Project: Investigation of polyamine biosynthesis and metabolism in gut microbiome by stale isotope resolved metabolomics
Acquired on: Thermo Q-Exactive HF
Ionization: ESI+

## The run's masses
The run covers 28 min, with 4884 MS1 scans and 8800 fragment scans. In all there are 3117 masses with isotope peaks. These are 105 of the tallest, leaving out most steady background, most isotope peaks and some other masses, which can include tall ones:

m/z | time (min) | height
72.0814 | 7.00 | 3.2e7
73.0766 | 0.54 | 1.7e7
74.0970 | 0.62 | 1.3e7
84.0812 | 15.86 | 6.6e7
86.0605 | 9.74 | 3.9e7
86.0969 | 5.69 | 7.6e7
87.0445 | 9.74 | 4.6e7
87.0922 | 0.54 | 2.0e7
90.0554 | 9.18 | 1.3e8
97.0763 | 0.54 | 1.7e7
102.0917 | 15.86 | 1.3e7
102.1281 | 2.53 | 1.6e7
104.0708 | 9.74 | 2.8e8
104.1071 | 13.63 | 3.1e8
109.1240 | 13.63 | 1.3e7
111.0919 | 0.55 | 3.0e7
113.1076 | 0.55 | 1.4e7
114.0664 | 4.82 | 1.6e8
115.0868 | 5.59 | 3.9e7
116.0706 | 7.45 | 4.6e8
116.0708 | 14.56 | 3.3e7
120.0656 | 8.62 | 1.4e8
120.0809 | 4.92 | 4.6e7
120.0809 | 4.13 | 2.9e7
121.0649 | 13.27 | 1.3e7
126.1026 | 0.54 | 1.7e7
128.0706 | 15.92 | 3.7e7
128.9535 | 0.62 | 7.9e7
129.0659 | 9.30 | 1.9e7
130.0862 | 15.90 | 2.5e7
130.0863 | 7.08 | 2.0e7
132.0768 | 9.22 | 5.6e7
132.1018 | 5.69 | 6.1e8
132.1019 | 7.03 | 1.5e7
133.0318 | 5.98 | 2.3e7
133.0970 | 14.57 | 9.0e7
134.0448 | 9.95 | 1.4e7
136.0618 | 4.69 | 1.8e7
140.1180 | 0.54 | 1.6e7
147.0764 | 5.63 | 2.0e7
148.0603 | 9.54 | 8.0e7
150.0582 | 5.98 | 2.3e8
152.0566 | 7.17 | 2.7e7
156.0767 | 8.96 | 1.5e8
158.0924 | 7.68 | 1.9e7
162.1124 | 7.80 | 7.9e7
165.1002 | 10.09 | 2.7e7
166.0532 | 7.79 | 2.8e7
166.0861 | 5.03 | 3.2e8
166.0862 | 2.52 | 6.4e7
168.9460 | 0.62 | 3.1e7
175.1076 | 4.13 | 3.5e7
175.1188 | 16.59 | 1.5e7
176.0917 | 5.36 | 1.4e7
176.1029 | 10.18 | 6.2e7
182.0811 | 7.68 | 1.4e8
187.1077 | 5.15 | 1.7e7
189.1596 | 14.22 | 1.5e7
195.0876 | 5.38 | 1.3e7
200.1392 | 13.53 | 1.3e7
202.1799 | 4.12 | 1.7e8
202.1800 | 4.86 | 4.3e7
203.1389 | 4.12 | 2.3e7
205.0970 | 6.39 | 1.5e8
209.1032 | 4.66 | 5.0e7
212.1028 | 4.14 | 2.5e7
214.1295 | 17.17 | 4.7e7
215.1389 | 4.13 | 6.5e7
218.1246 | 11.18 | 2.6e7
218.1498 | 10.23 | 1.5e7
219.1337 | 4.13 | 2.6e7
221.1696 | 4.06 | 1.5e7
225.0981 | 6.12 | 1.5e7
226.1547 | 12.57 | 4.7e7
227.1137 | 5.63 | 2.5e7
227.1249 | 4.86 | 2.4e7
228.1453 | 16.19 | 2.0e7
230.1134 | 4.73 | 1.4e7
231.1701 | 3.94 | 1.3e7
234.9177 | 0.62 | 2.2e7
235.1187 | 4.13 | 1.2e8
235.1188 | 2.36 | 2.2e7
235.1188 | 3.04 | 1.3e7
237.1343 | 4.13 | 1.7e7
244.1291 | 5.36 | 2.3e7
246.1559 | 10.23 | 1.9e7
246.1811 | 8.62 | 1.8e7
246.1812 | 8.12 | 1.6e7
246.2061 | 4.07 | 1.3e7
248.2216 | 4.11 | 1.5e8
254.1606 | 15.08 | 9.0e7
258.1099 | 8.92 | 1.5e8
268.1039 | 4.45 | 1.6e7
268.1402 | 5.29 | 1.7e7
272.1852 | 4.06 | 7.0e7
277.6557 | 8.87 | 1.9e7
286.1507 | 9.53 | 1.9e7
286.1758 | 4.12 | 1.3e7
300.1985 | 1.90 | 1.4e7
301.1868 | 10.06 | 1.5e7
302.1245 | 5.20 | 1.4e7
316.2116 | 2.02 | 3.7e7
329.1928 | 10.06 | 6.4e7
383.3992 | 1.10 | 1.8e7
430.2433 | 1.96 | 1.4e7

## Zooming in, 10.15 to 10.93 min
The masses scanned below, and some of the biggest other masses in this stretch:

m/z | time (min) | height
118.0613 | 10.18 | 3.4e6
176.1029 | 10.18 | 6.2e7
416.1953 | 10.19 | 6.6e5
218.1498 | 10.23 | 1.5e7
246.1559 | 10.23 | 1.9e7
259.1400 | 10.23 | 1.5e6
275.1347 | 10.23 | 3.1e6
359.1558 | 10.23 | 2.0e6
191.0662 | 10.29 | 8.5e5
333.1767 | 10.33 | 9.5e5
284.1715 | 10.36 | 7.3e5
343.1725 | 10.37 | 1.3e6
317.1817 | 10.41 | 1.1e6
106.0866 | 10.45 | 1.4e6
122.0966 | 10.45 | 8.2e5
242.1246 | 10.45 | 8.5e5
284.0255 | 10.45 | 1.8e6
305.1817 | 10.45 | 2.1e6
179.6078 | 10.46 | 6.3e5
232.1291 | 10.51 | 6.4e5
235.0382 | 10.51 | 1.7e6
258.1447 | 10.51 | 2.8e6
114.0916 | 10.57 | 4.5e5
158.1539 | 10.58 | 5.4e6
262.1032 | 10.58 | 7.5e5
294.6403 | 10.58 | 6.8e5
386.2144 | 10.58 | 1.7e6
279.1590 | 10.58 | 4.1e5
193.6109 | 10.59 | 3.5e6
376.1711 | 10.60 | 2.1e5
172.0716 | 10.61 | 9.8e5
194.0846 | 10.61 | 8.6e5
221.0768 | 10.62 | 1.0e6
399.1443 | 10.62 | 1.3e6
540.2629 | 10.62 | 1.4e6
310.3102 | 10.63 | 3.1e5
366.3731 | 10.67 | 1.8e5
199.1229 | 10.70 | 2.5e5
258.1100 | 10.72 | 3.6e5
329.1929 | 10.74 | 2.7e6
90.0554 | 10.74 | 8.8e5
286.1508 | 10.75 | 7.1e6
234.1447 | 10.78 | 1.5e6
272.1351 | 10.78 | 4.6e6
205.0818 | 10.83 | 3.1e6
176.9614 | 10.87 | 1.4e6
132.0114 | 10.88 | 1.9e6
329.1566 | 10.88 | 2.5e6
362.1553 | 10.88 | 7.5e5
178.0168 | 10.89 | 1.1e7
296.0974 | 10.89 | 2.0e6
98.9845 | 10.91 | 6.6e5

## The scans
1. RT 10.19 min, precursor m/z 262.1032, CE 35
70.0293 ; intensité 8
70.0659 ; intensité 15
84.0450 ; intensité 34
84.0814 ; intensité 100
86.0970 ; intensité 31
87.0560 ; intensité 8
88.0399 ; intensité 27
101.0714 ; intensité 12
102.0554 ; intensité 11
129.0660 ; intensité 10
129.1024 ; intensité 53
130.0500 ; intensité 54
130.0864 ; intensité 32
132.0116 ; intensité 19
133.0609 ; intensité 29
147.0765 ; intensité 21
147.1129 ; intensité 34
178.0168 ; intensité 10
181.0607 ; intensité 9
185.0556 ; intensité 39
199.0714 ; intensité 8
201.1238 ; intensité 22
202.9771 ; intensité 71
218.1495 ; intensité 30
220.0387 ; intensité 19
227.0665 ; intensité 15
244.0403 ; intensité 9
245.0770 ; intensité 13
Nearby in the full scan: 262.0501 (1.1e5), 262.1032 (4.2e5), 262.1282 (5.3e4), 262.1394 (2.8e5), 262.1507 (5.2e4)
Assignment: Likely formula C9H15N3O6 ([M+H]+, ion C9H16N3O6+). Class: Carboxylic acids and derivatives.
Structure candidates for C9H15N3O6 [M+H]+, most likely first:
0.11 aspartylglutamine, NC(=O)CCC(NC(=O)C(N)CC(=O)O)C(=O)O
0.06 Asn-Glu, NC(=O)CC(N)C(=O)NC(CCC(=O)O)C(=O)O
0.04 glu-asn, NC(=O)CC(NC(=O)C(N)CCC(=O)O)C(=O)O
0.79 other

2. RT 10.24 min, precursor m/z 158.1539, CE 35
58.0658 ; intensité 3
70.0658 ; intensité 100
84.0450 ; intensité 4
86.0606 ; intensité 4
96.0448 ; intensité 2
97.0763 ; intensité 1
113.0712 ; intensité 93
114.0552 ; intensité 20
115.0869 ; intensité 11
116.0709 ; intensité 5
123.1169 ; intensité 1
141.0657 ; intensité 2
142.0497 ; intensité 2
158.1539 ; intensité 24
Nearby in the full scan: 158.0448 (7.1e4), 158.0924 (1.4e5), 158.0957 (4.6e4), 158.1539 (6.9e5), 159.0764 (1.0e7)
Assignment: Best ion formula, uncertain: C9H20NO+.

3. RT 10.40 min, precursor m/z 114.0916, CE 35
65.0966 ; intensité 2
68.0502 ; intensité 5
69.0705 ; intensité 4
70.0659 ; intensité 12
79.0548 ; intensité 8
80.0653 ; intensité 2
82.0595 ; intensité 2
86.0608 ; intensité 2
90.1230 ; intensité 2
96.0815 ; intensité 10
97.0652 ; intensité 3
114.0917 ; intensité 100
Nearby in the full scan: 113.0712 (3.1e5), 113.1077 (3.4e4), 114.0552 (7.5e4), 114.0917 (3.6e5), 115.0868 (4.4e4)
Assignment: Precursor loses H2O to 96.0815, H2O + NH3 to 79.0548, CH3NO to 69.0705, C2H6O to 68.0502. Likely formula C6H11NO ([M+H]+, ion C6H12NO+).
Structure candidates for C6H13NO2 [M+H-H2O]+, most likely first:
0.08 Aminocaproic acid, NCCCCCC(=O)O
0.03 Leucine, CC(C)CC(N)C(=O)O
0.89 other

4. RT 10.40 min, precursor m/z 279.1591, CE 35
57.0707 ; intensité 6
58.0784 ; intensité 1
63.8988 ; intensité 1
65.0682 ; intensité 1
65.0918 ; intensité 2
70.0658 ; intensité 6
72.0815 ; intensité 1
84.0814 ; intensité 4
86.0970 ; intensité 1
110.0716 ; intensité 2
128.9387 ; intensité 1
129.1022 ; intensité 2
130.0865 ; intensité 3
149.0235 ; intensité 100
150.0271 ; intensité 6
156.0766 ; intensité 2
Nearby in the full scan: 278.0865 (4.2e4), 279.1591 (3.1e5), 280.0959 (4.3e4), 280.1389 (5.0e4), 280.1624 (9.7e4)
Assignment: Tentatively Dibutyl phthalate, CCCCOC(=O)c1ccccc1C(=O)OCCCC or a related isomer (C16H22O4, [M+H]+). Class: Benzene and substituted derivatives. A better scan would help confirm this.

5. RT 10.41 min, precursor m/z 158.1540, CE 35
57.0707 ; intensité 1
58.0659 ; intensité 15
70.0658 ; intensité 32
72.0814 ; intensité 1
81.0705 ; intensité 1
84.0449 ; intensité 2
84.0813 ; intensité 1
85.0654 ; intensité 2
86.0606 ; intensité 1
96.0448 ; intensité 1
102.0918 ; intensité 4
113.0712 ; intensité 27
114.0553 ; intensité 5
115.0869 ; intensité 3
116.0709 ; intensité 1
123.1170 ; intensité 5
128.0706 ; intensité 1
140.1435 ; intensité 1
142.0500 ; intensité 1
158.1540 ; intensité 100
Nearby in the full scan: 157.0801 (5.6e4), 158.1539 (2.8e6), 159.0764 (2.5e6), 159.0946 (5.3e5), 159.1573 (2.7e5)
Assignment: Precursor loses H2O + NH3 to 123.1170, C4H8 to 102.0918. Fragment formulas: 70.0658 C4H8N+, 58.0659 C3H8N+. Likely 2,2,6,6-Tetramethyl-4-piperidinol, CC1(C)CC(O)CC(C)(C)N1 (C9H19NO, [M+H]+).
Structure candidates for C9H19NO [M+H]+, most likely first:
0.73 2,2,6,6-Tetramethyl-4-piperidinol, CC1(C)CC(O)CC(C)(C)N1
0.27 other

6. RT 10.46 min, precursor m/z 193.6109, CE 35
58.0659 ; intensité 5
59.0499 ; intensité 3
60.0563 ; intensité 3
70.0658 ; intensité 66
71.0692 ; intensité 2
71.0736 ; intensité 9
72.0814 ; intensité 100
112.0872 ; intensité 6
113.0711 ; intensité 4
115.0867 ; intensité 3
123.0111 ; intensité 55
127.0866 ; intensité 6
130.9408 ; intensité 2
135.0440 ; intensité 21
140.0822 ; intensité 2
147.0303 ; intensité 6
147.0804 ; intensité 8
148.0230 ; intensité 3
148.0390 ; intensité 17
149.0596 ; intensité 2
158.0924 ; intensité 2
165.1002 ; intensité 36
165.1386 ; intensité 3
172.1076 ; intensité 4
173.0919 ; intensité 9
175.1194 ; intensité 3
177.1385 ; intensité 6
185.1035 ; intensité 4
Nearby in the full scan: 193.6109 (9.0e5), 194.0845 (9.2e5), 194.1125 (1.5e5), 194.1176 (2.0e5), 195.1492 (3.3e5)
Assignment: Reads as multiply charged ion. Another ion of the same compound would help confirm this. The spectrum may be mixed.

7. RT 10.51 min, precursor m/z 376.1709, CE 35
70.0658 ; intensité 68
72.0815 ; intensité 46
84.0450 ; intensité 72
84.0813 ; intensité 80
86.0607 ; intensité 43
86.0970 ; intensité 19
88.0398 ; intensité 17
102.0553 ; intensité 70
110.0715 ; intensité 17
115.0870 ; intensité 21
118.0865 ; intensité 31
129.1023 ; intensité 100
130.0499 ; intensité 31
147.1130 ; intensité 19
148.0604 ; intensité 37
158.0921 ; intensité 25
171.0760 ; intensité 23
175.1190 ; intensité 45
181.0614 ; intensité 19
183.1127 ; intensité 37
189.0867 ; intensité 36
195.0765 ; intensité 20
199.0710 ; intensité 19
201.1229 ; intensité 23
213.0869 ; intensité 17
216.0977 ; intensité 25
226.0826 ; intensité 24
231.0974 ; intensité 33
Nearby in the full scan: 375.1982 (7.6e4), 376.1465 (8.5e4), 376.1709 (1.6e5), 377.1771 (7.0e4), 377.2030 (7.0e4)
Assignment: Low-mass fragments fit 129.1023 C6H13N2O+, 102.0553 C4H8NO2+, 84.0813 C5H10N+, 84.0450 C4H6NO+, 70.0658 C4H8N+. Formula: undetermined. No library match.

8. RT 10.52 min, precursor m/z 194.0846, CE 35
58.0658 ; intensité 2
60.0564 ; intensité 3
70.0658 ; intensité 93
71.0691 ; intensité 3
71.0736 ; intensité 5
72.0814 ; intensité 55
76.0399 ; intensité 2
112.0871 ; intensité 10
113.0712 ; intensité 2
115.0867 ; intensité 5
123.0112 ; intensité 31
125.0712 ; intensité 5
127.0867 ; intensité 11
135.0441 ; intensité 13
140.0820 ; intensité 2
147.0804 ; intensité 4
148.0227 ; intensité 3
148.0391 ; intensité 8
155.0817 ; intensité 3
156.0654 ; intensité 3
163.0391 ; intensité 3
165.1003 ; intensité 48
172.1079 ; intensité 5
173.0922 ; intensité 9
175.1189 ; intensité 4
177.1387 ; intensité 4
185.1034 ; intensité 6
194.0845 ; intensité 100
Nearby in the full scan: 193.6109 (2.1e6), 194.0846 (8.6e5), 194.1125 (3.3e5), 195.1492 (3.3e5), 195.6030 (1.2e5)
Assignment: Fragments: 123.0112 C3H7O3S+, 72.0814 C4H10N+, 70.0658 C4H8N+. Best ion formula, uncertain: C7H16NO3S+. The spectrum may be mixed.
Structure candidates, most likely first:
0.13 C=C[N+](C)(C)CCCS(=O)(=O)O as [M]+ (in silico)
0.05 3-[2-hydroxypropyl(methyl)amino]propane-1-sulfonic acid, CC(O)CN(C)CCCS(=O)(=O)O as [M+H-H2O]+
0.04 C[N+](C)(CCO)CCCS(=O)(=O)[O-] as [M+H-H2O]+
0.78 other

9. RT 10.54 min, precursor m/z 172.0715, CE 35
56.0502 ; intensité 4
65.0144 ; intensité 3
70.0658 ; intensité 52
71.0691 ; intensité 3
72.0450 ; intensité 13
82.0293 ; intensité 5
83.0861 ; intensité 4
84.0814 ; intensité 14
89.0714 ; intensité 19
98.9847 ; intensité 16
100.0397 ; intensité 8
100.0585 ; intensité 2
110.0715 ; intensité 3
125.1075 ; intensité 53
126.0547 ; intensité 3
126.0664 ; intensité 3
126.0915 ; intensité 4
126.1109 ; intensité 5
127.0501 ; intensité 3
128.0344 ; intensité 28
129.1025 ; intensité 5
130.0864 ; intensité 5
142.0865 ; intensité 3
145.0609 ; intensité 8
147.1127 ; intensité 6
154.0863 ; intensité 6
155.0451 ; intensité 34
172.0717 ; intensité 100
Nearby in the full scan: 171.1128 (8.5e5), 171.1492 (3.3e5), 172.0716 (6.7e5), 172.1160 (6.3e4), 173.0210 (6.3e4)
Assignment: Precursor loses NH3 to 155.0451, HCN to 145.0609. Best ion formula, uncertain: C6H10N3O3+.

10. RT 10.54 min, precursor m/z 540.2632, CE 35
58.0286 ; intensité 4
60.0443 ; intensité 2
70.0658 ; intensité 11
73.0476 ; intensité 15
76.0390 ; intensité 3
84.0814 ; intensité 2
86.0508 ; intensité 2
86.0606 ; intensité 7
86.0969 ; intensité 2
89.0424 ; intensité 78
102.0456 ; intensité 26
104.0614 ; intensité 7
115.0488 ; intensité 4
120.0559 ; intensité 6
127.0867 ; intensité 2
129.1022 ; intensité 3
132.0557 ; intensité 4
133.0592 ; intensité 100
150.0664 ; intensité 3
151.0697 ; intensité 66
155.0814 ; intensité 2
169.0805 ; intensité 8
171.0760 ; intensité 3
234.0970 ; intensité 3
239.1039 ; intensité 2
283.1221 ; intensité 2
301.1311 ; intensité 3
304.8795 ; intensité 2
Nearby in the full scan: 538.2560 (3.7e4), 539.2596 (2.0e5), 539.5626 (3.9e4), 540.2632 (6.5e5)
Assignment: Low-mass fragments fit 120.0559 C6H6N3+, 86.0606 C4H8NO+, 70.0658 C4H8N+. Formula: undetermined. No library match.

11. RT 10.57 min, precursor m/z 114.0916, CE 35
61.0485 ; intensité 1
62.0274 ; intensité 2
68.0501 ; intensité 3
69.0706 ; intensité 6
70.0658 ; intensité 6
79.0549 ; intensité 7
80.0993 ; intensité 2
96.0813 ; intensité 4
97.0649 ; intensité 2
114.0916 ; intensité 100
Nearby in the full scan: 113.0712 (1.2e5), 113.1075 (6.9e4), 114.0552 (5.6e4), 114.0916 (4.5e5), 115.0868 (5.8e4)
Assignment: Precursor loses H2O to 96.0813, H2O + NH3 to 79.0549, CH3NO to 69.0706, C2H6O to 68.0501. Likely formula C6H11NO ([M+H]+, ion C6H12NO+).
Structure candidates for C6H13NO2 [M+H-H2O]+, most likely first:
0.08 Aminocaproic acid, NCCCCCC(=O)O
0.03 Leucine, CC(C)CC(N)C(=O)O
0.89 other

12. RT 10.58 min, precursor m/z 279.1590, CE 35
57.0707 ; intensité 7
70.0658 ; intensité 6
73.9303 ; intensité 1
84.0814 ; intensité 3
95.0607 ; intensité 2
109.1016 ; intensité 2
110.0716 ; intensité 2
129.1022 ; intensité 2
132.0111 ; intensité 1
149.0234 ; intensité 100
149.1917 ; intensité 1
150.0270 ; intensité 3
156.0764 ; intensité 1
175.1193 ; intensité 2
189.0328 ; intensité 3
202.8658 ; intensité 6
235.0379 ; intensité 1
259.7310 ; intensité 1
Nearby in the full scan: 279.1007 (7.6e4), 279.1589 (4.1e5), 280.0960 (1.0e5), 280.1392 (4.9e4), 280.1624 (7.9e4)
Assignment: Likely formula C16H22O4 ([M+H]+, ion C16H23O4+). Class: Benzene and substituted derivatives. A better scan would help confirm this.
Structure candidates for C16H22O4 [M+H]+, most likely first:
0.23 Dibutyl phthalate, CCCCOC(=O)c1ccccc1C(=O)OCCCC
0.10 Diisobutyl phthalate, CC(C)COC(=O)c1ccccc1C(=O)OCC(C)C
0.08 Octyl hydrogen phthalate, CCCCCCCCOC(=O)c1ccccc1C(=O)O
0.03 1-O-butyl 2-O-tert-butyl benzene-1,2-dicarboxylate, CCCCOC(=O)c1ccccc1C(=O)OC(C)(C)C
0.56 other

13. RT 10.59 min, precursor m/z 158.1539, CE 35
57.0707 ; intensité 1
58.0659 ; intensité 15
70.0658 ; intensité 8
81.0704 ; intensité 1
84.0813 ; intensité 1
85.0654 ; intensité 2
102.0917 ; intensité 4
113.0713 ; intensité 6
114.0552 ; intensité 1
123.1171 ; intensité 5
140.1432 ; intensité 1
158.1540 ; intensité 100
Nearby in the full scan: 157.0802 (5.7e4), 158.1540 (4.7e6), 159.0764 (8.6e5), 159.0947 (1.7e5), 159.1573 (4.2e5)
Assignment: Precursor loses H2O + NH3 to 123.1171, C4H8 to 102.0917. Likely 2,2,6,6-Tetramethyl-4-piperidinol, CC1(C)CC(O)CC(C)(C)N1 (C9H19NO, [M+H]+).
Structure candidates for C9H19NO [M+H]+, most likely first:
0.73 2,2,6,6-Tetramethyl-4-piperidinol, CC1(C)CC(O)CC(C)(C)N1
0.27 other

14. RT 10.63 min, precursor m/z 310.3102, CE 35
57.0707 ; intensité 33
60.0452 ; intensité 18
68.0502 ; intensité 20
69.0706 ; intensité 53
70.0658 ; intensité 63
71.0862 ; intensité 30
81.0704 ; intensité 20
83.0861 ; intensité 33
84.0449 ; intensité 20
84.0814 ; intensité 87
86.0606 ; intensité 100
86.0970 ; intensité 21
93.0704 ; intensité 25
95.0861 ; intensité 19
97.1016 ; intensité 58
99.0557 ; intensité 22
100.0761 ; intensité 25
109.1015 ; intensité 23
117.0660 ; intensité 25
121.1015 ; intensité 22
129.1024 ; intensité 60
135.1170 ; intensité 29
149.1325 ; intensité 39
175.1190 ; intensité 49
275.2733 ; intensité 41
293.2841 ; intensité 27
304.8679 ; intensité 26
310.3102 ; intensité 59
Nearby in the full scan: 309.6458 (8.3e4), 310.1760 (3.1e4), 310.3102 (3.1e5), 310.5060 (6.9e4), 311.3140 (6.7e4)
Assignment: Precursor loses NH3 to 293.2841, H2O + NH3 to 275.2733. Assigned ions: 275.2733 C20H35+, 97.1016 C7H13+, 86.0606 C4H8NO+, 84.0814 C5H10N+, 70.0658 C4H8N+, 69.0706 C5H9+. The ion is C20H40NO+.

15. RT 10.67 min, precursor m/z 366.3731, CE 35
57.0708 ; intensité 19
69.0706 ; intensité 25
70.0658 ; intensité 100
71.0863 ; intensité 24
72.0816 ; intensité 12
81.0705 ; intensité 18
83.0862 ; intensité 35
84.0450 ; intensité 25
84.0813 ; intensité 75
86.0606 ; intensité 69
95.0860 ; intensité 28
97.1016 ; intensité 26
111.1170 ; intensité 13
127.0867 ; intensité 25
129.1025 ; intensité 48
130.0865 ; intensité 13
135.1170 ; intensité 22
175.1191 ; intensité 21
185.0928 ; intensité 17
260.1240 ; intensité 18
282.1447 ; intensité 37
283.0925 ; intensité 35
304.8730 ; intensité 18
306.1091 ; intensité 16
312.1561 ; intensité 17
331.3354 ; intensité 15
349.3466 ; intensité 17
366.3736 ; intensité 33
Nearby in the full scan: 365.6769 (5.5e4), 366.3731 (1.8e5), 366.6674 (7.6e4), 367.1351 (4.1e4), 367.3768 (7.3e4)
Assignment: Likely formula C24H47NO ([M+H]+, ion C24H48NO+). The spectrum may be mixed.

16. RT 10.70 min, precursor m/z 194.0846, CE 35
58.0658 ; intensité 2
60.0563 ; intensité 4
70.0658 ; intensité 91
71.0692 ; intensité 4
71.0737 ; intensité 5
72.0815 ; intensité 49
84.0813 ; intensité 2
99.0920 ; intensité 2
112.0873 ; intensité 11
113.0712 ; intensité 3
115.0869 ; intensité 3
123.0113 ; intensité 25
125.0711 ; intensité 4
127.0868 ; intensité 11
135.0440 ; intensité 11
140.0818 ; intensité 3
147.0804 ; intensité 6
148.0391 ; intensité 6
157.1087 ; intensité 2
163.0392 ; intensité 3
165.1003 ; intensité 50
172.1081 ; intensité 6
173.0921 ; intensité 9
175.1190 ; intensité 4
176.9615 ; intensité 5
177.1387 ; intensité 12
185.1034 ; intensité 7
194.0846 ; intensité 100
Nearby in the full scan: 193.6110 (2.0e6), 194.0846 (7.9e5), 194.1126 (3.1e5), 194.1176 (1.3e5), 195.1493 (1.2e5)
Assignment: Best ion formula, uncertain: C7H16NO3S+. The spectrum may be mixed.
Structure candidates, most likely first:
0.13 C=C[N+](C)(C)CCCS(=O)(=O)O as [M]+ (in silico)
0.05 3-[2-hydroxypropyl(methyl)amino]propane-1-sulfonic acid, CC(O)CN(C)CCCS(=O)(=O)O as [M+H-H2O]+
0.04 C[N+](C)(CCO)CCCS(=O)(=O)[O-] as [M+H-H2O]+
0.78 other

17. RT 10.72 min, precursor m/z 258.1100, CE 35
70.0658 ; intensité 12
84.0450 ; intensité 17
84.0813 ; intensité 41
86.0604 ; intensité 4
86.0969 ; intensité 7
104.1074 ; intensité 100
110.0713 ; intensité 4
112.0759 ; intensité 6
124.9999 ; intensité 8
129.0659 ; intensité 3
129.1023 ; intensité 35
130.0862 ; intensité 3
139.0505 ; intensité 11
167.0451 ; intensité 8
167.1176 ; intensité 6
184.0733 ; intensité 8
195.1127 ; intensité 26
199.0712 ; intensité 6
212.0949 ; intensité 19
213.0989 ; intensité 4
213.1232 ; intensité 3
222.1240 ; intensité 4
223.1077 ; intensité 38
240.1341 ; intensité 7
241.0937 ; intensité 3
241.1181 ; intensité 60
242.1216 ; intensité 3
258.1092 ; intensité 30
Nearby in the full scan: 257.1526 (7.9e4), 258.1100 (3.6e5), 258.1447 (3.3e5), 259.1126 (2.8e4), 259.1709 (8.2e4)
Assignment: Fragments: 104.1074 C5H14NO+, 84.0813 C5H10N+, 84.0450 C4H6NO+. The ion is C8H21NO6P+.

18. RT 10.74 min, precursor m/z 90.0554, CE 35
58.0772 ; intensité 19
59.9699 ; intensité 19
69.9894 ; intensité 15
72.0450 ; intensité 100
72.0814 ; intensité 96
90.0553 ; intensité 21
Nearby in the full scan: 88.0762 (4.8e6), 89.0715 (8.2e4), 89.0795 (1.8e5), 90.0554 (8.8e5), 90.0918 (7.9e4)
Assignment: Precursor loses H2O to 72.0450. Likely formula C3H7NO2 ([M+H]+, ion C3H8NO2+).

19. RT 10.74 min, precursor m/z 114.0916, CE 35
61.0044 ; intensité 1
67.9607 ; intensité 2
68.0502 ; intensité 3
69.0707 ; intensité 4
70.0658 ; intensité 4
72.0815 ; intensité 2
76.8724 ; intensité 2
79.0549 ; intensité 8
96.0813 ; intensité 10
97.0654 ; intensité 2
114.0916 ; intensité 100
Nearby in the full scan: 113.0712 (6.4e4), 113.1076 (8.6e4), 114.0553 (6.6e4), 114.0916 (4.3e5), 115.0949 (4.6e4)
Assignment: Precursor loses H2O to 96.0813, H2O + NH3 to 79.0549, CH3NO to 69.0707, C2H6O to 68.0502. Likely formula C6H11NO ([M+H]+, ion C6H12NO+).
Structure candidates for C6H13NO2 [M+H-H2O]+, most likely first:
0.08 Aminocaproic acid, NCCCCCC(=O)O
0.03 Leucine, CC(C)CC(N)C(=O)O
0.89 other

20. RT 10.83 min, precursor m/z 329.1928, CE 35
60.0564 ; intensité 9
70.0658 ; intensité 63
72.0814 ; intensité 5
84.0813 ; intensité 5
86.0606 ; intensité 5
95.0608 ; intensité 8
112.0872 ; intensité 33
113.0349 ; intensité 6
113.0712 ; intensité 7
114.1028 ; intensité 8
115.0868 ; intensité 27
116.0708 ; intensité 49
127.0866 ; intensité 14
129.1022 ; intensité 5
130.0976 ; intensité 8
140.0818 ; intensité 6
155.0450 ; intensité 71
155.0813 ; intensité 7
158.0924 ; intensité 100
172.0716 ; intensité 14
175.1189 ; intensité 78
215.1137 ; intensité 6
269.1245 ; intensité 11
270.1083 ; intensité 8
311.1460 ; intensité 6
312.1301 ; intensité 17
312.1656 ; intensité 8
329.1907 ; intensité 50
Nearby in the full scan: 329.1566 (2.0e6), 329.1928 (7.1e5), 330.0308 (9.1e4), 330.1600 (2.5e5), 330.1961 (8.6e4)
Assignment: Assigned ions: 175.1189 C6H15N4O2+, 158.0924 C6H12N3O2+, 155.0450 C6H7N2O3+, 70.0658 C4H8N+. Likely formula C13H24N6O4 ([M+H]+, ion C13H25N6O4+).

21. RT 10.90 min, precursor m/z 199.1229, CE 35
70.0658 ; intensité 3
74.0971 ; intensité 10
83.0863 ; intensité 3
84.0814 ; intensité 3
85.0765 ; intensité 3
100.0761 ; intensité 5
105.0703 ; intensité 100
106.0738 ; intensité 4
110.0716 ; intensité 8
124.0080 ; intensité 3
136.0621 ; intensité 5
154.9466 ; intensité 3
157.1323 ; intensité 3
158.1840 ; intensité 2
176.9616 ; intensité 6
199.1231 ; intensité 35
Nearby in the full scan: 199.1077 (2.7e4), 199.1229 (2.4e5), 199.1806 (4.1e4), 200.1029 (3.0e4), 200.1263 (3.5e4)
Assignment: The ion is C13H15N2+.
Structure candidates, most likely first:
0.41 1-[(3-methylphenyl)methyl]pyridin-1-ium-2-amine, Cc1cccc(C[n+]2ccccc2N)c1 as [M]+
0.03 Cc1ccccc1C[n+]1ccccc1N as [M]+ (in silico)
0.03 1-[(3-methylphenyl)methyl]pyridin-4-imine, Cc1cccc(Cn2ccc(=N)cc2)c1 as [M+H]+
0.53 other

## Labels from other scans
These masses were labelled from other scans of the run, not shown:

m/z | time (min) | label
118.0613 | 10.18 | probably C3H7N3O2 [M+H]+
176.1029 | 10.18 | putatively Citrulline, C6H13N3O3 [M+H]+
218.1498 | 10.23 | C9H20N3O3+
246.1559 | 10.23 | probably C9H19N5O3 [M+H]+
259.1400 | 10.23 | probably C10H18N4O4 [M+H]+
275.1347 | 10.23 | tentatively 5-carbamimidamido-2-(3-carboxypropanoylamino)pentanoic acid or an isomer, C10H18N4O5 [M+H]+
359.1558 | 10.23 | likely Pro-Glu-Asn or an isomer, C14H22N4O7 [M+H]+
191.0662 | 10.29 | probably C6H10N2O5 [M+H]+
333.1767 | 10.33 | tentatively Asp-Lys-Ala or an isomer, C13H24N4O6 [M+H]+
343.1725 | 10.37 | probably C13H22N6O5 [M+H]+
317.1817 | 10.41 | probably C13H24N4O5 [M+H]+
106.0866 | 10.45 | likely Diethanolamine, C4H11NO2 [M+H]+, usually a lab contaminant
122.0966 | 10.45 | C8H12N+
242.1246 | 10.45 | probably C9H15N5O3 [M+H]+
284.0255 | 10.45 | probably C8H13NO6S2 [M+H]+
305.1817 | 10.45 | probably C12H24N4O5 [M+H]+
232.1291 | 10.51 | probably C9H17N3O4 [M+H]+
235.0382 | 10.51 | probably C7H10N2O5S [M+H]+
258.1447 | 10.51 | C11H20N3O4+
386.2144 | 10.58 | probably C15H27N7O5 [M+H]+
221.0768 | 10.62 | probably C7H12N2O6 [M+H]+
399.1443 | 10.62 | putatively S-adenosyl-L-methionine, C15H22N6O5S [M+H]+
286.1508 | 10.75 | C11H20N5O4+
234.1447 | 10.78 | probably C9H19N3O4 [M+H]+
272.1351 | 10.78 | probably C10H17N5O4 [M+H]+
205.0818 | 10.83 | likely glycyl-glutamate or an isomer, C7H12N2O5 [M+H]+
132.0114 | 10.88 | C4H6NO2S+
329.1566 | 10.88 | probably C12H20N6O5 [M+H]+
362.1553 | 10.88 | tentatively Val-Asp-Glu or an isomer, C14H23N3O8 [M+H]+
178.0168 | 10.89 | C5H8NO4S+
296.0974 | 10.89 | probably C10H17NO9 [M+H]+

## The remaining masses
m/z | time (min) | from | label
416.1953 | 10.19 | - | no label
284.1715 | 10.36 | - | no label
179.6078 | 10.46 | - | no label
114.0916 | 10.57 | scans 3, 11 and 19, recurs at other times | probably C6H11NO [M+H]+ (perhaps background, or a peak's tail)
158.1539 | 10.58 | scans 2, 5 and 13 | likely 2,2,6,6-Tetramethyl-4-piperidinol, C9H19NO [M+H]+, usually a lab contaminant
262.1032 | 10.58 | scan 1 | probably C9H15N3O6 [M+H]+
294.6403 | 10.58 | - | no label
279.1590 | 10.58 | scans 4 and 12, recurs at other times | tentatively Dibutyl phthalate or an isomer, C16H22O4 [M+H]+, usually a lab contaminant (perhaps background, or a peak's tail)
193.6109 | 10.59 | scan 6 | probably a multiply charged ion
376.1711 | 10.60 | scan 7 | no label
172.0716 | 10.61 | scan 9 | tentatively C6H10N3O3+
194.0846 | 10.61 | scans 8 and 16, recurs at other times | tentatively C7H16NO3S+ (the spectrum may be mixed) (perhaps background, or a peak's tail)
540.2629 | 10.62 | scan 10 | no label
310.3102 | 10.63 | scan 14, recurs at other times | C20H40NO+ (perhaps background, or a peak's tail)
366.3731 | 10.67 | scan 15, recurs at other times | probably C24H47NO [M+H]+ (the spectrum may be mixed) (perhaps background, or a peak's tail)
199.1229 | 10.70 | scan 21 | C13H15N2+
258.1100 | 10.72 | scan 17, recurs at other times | probably C8H21NO6P+ (perhaps background, or a peak's tail)
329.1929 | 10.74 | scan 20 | probably C13H24N6O4 [M+H]+
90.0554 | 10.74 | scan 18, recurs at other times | probably C3H7NO2 [M+H]+ (perhaps background, or a peak's tail)
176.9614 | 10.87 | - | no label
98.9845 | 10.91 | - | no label